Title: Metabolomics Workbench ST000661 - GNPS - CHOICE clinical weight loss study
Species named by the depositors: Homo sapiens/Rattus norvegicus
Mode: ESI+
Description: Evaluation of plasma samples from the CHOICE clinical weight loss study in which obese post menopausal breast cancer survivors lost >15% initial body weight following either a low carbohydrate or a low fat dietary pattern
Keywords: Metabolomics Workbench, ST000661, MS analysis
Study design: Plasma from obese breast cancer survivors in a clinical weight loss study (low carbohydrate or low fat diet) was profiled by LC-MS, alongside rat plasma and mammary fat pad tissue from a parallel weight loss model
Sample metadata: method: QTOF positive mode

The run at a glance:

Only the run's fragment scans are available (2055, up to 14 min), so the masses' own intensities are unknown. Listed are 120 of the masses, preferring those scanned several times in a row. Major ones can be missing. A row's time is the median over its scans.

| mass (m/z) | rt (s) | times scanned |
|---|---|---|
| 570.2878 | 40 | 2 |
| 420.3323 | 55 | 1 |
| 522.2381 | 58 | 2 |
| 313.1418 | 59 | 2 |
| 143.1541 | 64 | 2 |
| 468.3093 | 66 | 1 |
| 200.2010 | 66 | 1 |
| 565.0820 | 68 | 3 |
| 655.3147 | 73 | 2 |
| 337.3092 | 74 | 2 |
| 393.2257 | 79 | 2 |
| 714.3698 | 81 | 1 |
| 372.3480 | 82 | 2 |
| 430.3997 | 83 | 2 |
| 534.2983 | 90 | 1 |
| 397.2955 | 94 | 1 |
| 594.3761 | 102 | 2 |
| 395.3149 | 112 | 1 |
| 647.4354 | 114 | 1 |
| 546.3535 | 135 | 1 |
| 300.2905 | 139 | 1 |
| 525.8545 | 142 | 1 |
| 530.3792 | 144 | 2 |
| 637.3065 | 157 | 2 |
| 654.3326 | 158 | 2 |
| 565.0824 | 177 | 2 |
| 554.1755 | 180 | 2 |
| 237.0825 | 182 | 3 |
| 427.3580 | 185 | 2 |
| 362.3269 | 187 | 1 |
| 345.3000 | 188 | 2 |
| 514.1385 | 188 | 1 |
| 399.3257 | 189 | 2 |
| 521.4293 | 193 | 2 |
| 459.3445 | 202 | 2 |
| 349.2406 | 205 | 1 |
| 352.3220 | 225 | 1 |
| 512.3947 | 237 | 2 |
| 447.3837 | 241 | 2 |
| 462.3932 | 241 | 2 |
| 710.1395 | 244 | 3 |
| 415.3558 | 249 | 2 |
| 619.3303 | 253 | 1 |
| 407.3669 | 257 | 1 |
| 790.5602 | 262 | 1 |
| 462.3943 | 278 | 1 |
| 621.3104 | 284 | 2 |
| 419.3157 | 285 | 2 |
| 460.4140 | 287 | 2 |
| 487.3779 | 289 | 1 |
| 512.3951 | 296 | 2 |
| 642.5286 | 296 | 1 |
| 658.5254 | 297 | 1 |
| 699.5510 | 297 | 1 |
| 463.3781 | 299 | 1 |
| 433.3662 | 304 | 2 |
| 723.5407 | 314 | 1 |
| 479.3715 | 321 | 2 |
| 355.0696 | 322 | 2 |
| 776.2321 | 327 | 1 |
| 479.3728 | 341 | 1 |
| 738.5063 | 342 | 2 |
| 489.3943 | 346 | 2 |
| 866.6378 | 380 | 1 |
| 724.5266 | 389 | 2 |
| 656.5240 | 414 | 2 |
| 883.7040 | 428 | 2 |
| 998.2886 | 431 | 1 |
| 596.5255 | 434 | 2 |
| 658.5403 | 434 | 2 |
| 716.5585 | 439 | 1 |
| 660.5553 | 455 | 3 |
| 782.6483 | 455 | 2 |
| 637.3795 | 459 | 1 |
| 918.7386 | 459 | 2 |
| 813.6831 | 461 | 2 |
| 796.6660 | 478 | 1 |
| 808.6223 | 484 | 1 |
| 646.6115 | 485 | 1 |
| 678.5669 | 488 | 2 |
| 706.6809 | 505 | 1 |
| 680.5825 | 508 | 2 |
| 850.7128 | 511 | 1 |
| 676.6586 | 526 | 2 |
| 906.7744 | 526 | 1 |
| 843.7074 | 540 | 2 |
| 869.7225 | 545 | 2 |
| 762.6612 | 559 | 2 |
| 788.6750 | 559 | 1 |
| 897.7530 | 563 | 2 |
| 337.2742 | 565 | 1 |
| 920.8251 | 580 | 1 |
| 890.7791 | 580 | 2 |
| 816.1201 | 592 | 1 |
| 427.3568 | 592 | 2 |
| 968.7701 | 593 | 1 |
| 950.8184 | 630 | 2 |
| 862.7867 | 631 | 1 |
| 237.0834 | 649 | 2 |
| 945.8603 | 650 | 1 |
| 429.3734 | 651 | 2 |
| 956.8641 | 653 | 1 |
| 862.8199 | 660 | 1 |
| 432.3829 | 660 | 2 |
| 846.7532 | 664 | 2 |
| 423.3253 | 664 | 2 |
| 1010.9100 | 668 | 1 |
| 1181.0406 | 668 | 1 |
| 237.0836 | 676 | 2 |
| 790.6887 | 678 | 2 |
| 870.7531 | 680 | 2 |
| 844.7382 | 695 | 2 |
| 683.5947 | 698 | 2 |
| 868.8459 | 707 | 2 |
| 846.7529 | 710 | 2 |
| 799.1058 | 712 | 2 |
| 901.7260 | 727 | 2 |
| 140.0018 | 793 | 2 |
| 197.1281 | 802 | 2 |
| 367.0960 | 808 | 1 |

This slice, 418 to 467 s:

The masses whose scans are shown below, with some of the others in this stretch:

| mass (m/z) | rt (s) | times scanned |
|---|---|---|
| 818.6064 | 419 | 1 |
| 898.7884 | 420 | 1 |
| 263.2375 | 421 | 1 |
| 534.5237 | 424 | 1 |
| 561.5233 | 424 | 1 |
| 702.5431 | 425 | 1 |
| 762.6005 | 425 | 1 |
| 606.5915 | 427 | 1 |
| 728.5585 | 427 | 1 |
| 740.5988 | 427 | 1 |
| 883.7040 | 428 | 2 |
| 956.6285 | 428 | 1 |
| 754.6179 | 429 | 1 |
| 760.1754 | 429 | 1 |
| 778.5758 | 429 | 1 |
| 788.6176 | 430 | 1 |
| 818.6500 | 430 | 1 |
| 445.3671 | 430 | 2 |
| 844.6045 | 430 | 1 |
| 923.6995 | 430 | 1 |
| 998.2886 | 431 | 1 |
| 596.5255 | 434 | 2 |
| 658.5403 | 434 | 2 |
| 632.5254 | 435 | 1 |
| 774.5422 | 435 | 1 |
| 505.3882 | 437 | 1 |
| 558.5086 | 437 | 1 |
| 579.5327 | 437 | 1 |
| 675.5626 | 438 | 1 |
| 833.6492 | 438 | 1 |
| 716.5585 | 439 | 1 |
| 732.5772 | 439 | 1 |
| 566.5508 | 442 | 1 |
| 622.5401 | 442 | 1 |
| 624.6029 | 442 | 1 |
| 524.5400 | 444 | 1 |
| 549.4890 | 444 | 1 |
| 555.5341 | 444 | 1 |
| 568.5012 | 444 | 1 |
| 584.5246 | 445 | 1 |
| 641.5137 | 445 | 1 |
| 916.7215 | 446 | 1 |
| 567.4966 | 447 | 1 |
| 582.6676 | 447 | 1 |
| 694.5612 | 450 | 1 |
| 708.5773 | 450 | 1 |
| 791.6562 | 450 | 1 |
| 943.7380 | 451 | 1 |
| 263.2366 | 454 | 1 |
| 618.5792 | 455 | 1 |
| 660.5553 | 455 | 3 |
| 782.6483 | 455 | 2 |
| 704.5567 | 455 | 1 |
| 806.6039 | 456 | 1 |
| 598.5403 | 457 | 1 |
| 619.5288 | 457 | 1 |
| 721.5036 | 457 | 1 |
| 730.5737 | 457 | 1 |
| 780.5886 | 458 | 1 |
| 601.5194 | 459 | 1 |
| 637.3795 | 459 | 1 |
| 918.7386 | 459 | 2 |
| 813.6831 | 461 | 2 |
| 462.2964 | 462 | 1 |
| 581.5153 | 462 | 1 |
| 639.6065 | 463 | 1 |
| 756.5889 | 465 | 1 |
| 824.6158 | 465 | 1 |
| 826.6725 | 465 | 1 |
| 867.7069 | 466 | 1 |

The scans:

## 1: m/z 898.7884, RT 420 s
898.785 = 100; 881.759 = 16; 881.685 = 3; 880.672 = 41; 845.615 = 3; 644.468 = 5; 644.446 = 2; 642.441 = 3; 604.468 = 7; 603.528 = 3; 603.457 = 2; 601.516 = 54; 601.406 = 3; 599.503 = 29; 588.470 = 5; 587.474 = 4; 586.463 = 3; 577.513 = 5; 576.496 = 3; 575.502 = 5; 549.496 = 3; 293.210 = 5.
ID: [M+NH4]+ of TG 54:5, C57H100O6 (rule-based lipid annotation). Sum composition; the individual chains are not resolved.
Peak formulas, by exact mass:
575.502 C37H67O4+
599.503 C39H67O4+
604.468 C37H64O6+•
881.759 C57H101O6+ (loss of NH3)
898.785 precursor

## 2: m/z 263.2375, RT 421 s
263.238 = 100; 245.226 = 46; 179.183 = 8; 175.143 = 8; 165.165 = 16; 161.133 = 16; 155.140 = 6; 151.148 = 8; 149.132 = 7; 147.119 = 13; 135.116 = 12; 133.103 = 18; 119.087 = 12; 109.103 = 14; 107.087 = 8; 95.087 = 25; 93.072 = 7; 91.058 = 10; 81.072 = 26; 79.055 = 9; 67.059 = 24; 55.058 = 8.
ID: Low-mass fragments fit 165.165 C12H21+, 161.133 C12H17+, 151.148 C11H19+, 149.132 C11H17+, 79.055 C6H7+. No formula scored well. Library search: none.

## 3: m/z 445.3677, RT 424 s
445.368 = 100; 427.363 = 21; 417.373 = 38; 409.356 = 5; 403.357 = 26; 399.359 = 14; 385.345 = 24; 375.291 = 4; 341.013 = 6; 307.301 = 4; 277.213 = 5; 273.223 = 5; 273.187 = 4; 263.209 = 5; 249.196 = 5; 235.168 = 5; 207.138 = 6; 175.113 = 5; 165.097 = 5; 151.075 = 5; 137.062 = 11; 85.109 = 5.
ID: Ion formula C29H49O3+; adduct and structure open. A better scan would help confirm this.

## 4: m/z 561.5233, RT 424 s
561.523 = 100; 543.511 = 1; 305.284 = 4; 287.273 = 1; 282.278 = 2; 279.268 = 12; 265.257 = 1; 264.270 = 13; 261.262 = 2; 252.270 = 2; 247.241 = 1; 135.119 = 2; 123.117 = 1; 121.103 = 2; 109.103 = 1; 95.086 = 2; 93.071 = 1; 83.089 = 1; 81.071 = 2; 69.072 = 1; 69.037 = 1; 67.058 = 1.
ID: Low-mass fragments fit 123.117 C9H15+, 95.086 C7H11+. No formula scored well. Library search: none.

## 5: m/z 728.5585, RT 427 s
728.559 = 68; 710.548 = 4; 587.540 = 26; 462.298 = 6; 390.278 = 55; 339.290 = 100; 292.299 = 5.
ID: Tentatively the lipid PE O-36:3 (C41H78NO7P, [M+H]+). Estimated probability 0.56.
Peak formulas, by exact mass:
292.299 C20H38N+
339.290 C21H39O3+
390.278 C20H41NO4P+
462.298 C23H45NO6P+
587.540 C39H71O3+
710.548 C41H77NO6P+ (loss of H2O)
728.559 precursor

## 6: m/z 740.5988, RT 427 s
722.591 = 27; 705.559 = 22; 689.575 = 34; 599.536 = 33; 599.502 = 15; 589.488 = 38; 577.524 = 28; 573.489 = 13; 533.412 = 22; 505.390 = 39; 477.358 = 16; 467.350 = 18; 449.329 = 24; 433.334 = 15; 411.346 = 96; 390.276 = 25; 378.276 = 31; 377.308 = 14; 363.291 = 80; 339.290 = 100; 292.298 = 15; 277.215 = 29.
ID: Losses from the precursor: H2O to 722.591. No formula scored well. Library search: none.

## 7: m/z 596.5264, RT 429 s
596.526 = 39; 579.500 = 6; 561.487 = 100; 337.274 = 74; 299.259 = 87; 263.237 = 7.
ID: DG 15:0_18:2, C36H66O5, [M+NH4]+; diacylglycerol by its class-specific fragments.
Peak formulas, by exact mass:
263.237 C18H31O+
299.259 C18H35O3+
337.274 C21H37O3+
561.487 C36H65O4+ (loss of H2O + NH3)
579.500 C36H67O5+ (loss of NH3)
596.526 precursor

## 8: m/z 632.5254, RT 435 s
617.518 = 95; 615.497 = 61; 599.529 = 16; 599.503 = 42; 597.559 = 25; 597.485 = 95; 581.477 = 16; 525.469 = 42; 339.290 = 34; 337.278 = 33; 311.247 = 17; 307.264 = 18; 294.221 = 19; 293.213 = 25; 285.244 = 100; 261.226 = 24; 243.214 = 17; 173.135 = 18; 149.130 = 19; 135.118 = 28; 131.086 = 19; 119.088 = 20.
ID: Ion formula C39H70NO5+; adduct and structure open.

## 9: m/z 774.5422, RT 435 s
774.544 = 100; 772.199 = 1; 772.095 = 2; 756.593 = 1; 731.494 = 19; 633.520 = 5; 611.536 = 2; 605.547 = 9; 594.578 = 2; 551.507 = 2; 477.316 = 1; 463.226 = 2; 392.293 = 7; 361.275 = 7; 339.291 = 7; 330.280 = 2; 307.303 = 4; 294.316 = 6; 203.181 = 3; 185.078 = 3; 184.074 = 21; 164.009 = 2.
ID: Tentative composition C43H78NNaO7P+. A better scan would help confirm this. Estimated probability 0.72.
Peak formulas, by exact mass:
164.009 C2H8NNaO4P+
294.316 C20H40N+
330.280 C22H36NO+
339.291 C21H39O3+
361.275 C23H37O3+
605.547 C37H74NaO4+
633.520 C41H70NaO3+
774.544 precursor

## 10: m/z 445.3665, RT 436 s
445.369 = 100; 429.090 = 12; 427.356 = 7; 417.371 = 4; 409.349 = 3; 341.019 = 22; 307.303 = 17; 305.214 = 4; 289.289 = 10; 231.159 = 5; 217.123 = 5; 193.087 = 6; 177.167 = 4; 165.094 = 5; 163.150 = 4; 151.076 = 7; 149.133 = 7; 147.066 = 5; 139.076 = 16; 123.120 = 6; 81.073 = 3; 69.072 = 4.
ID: Ion formula C29H49O3+; adduct and structure open. A better scan would help confirm this.

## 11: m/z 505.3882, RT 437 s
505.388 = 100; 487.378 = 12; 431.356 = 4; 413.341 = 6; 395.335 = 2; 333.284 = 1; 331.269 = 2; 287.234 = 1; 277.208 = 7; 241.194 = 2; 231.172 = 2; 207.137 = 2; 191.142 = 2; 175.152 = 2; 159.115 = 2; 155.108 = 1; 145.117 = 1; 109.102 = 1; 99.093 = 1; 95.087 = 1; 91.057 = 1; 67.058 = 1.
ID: Tentative composition C31H53O5+.

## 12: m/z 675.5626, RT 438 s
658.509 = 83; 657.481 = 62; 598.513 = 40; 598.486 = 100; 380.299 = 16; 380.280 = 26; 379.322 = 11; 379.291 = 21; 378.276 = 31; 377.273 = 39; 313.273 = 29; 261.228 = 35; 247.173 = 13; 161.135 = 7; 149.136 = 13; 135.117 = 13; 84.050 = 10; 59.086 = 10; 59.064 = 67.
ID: Low-mass fragments fit 135.117 C10H15+, 59.086 C4H11+. No formula scored well. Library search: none.

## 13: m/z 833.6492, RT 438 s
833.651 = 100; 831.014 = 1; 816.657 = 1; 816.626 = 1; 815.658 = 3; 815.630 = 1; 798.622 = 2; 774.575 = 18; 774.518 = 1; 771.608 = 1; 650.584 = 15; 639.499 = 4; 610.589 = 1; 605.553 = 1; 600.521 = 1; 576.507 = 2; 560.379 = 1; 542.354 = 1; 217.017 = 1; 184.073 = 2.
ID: Probably SM 42:3;O2, C47H91N2O6P, as [M+Na]+. Estimated probability 0.89.
Peak formulas, by exact mass:
610.589 C40H77NNaO+
771.608 C46H85NaO5P+ (loss of CH6N2O)
774.575 C44H82NNaO6P+ (loss of C3H9N)
816.626 C47H88NNaO6P+ (loss of NH3)
833.651 precursor

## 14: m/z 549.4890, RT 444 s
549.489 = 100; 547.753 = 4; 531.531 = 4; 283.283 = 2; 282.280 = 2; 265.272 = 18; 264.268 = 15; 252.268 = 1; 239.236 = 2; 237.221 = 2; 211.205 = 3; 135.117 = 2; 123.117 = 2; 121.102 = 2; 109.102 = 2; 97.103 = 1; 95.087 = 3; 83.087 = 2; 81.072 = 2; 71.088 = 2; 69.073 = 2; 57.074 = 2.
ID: Tentative composition C35H65O4+. This ion alone may not settle the call.

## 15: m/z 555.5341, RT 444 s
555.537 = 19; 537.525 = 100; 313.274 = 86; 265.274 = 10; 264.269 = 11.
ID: Losses from the precursor: H2O to 537.525. Formula candidates: C35H71O4+ 0.96. The first would be C35H70O4 as [M+H]+. If C35H71O4+: fragments: 537.525 C35H69O3+, 313.274 C19H37O3+. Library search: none.

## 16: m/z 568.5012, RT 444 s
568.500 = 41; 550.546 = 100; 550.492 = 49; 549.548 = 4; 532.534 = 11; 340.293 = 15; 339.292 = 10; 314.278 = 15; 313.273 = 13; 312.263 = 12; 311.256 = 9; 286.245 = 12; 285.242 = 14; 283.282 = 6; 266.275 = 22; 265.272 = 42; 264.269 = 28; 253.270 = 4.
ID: Ion formula C35H67O5+; adduct and structure open. The selected precursor is its M+1 isotope peak.

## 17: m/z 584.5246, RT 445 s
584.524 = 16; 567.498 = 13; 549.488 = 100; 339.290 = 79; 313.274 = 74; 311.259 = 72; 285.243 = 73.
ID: [M+NH4]+ of DG 32:1, C35H66O5 (rule-based lipid annotation).
Peak formulas, by exact mass:
285.243 C17H33O3+
311.259 C19H35O3+
313.274 C19H37O3+
339.290 C21H39O3+
549.488 C35H65O4+ (loss of H2O + NH3)
567.498 C35H67O5+ (loss of NH3)
584.524 precursor

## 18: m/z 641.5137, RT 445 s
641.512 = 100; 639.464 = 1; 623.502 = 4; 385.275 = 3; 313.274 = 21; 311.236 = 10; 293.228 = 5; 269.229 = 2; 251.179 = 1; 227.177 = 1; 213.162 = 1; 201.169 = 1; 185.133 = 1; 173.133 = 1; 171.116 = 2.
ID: C41H69O5+; most likely C41H68O5 as [M+H]+. No structure assigned. Estimated probability 0.97.
Peak formulas, by exact mass:
173.133 C13H17+
185.133 C14H17+
251.179 C19H23+
293.228 C22H29+
313.274 C19H37O3+
385.275 C25H37O3+
623.502 C41H67O4+ (loss of H2O)
641.512 precursor

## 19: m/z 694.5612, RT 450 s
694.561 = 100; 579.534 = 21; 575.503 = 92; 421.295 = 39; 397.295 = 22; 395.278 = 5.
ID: Formula candidates: C41H76NO7+ 0.89. The first would be C41H75NO7 as [M+H]+. If C41H76NO7+: fragment formulas: 579.534 C37H71O4+, 575.503 C37H67O4+, 421.295 C25H41O5+, 397.295 C23H41O5+, 395.278 C23H39O5+. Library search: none.

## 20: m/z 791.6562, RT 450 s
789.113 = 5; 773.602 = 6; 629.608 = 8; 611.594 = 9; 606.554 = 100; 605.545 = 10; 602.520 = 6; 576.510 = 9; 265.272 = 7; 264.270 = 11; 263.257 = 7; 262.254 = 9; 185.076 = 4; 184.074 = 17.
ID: Tentative composition C48H88NO7+. The selected precursor is its M+1 isotope peak.

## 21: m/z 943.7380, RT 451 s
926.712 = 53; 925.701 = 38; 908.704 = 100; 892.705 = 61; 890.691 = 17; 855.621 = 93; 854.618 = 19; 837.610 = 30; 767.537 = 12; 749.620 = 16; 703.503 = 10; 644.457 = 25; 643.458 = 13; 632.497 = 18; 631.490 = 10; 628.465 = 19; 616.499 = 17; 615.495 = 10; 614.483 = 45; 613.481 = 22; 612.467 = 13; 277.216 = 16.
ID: Losses from the precursor: NH3 to 926.712, H2O + NH3 to 908.704. No formula scored well. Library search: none.

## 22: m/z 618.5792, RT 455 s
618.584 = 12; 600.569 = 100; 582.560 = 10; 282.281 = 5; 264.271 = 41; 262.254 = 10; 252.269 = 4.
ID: Level 3: Cer 18:1;O2/22:2 | C40H75NO3 | [M+H]+.
Peak formulas, by exact mass:
252.269 C17H34N+
262.254 C18H32N+
264.271 C18H34N+
282.281 C18H36NO+
582.560 C40H72NO+ (loss of 2 H2O)
618.584 precursor

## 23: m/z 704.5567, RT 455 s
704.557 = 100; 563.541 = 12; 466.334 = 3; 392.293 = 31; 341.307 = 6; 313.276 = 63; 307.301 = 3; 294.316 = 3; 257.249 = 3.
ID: C39H79NO7P+; most likely C39H78NO7P as [M+H]+. No structure assigned. Estimated probability 1.00. Likely class: Glycerophospholipids.
Peak formulas, by exact mass:
257.249 C16H33O2+
294.316 C20H40N+
307.301 C21H39O+
313.276 C19H37O3+
341.307 C21H41O3+
392.293 C20H43NO4P+
563.541 C37H71O3+
704.557 precursor

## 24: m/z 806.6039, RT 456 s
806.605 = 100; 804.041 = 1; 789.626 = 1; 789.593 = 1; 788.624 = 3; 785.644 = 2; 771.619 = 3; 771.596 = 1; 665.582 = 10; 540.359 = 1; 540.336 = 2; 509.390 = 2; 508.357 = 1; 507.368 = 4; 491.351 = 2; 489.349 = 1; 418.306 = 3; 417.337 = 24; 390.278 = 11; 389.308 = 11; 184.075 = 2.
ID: Ion formula C47H85NO7P+; adduct and structure open. Estimated probability 0.99.
Peak formulas, by exact mass:
184.075 C12H10NO+
390.278 C20H41NO4P+
417.337 C27H45O3+
489.349 C30H50O3P+
491.351 C26H52O6P+
508.357 C29H51NO4P+
806.605 precursor

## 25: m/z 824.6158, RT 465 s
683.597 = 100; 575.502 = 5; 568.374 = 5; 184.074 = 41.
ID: Ion formula C47H87NO8P+; adduct and structure open. Estimated probability 1.00.
Peak formulas, by exact mass:
184.074 C5H15NO4P+
575.502 C37H67O4+
683.597 C45H79O4+

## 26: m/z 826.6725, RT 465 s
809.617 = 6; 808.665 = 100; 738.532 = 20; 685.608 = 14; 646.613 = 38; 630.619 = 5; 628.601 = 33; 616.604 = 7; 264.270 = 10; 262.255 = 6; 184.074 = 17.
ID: C48H92NO9+; most likely C48H91NO9 as [M+H]+. No structure assigned. Estimated probability 0.94.
Peak formulas, by exact mass:
264.270 C18H34N+
616.604 C41H78NO2+
630.619 C42H80NO2+
646.613 C42H80NO3+
808.665 C48H90NO8+ (loss of H2O)

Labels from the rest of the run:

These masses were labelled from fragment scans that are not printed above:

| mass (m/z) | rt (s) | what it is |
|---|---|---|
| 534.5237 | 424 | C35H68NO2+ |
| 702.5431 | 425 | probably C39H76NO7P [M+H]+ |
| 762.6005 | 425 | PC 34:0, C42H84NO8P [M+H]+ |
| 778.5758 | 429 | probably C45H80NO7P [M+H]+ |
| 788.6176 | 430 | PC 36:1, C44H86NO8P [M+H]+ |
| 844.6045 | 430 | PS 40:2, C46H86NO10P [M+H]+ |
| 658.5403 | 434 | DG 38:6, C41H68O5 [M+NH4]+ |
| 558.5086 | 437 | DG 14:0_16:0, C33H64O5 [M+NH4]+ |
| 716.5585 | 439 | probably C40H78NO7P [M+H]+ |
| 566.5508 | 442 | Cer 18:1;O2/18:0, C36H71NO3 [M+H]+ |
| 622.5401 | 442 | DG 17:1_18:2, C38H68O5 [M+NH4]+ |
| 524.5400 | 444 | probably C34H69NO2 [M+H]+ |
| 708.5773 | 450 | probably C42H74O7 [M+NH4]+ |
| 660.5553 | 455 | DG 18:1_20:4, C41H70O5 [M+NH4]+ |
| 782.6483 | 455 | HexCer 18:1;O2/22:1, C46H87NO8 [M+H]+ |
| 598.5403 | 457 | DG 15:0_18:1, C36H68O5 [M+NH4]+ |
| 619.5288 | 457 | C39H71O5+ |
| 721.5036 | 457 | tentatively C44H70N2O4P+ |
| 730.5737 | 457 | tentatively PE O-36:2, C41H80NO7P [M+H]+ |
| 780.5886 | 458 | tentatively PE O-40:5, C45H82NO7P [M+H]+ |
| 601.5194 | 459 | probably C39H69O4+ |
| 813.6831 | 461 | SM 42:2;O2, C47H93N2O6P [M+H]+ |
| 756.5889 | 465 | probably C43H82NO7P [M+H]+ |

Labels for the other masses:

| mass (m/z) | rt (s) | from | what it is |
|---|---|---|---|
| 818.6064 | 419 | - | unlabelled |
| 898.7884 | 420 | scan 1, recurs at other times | TG 54:5, C57H100O6 [M+NH4]+ (perhaps background, or a peak's tail) |
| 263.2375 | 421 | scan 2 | unlabelled |
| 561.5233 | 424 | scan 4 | unlabelled |
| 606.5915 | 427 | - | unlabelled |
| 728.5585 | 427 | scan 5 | tentatively PE O-36:3, C41H78NO7P [M+H]+ |
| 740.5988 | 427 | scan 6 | unlabelled |
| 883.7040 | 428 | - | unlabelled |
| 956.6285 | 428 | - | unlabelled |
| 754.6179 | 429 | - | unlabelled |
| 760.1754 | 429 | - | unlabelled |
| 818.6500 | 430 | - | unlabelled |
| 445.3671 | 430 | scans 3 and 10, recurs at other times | probably C29H49O3+ (perhaps background, or a peak's tail) |
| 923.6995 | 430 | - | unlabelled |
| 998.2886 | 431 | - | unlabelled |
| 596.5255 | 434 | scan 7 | DG 15:0_18:2, C36H66O5 [M+NH4]+ |
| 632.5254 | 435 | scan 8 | probably C39H70NO5+ |
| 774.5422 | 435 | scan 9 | tentatively C43H78NNaO7P+ |
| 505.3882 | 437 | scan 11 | tentatively C31H53O5+ |
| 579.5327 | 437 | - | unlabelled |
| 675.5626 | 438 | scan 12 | unlabelled |
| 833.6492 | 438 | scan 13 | likely SM 42:3;O2, C47H91N2O6P [M+Na]+ |
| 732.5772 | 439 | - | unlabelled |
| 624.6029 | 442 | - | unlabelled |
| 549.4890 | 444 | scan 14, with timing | probably [M+H-H2O]+ of the molecule that gives 584.5246 (DG 32:1) |
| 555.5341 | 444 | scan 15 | unlabelled |
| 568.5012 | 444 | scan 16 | perhaps an isotope peak of C35H67O5+ |
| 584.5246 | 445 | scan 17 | DG 32:1, C35H66O5 [M+NH4]+ |
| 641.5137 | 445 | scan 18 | probably C41H68O5 [M+H]+ |
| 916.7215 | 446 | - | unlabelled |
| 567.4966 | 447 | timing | probably [M+H]+ of the molecule that gives 584.5246 (DG 32:1) |
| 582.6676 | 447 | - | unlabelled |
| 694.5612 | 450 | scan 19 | unlabelled |
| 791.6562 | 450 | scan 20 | perhaps an isotope peak of C48H88NO7+ |
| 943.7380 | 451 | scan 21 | unlabelled |
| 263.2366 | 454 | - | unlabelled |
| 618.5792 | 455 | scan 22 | Cer 18:1;O2/22:2, C40H75NO3 [M+H]+ |
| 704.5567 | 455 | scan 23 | probably C39H78NO7P [M+H]+ |
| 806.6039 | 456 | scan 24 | C47H85NO7P+ |
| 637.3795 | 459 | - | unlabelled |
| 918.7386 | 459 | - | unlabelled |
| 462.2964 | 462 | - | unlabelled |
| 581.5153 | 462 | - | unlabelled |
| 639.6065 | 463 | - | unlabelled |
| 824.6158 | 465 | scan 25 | C47H87NO8P+ |
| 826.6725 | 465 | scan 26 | probably C48H91NO9 [M+H]+ |
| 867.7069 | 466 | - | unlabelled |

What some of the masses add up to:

- At 445 s, 3 masses probably come from one molecule, DG 32:1 (C35H66O5): 584.5246 [M+NH4]+, 567.4966 [M+H]+ and 549.4890 [M+H-H2O]+.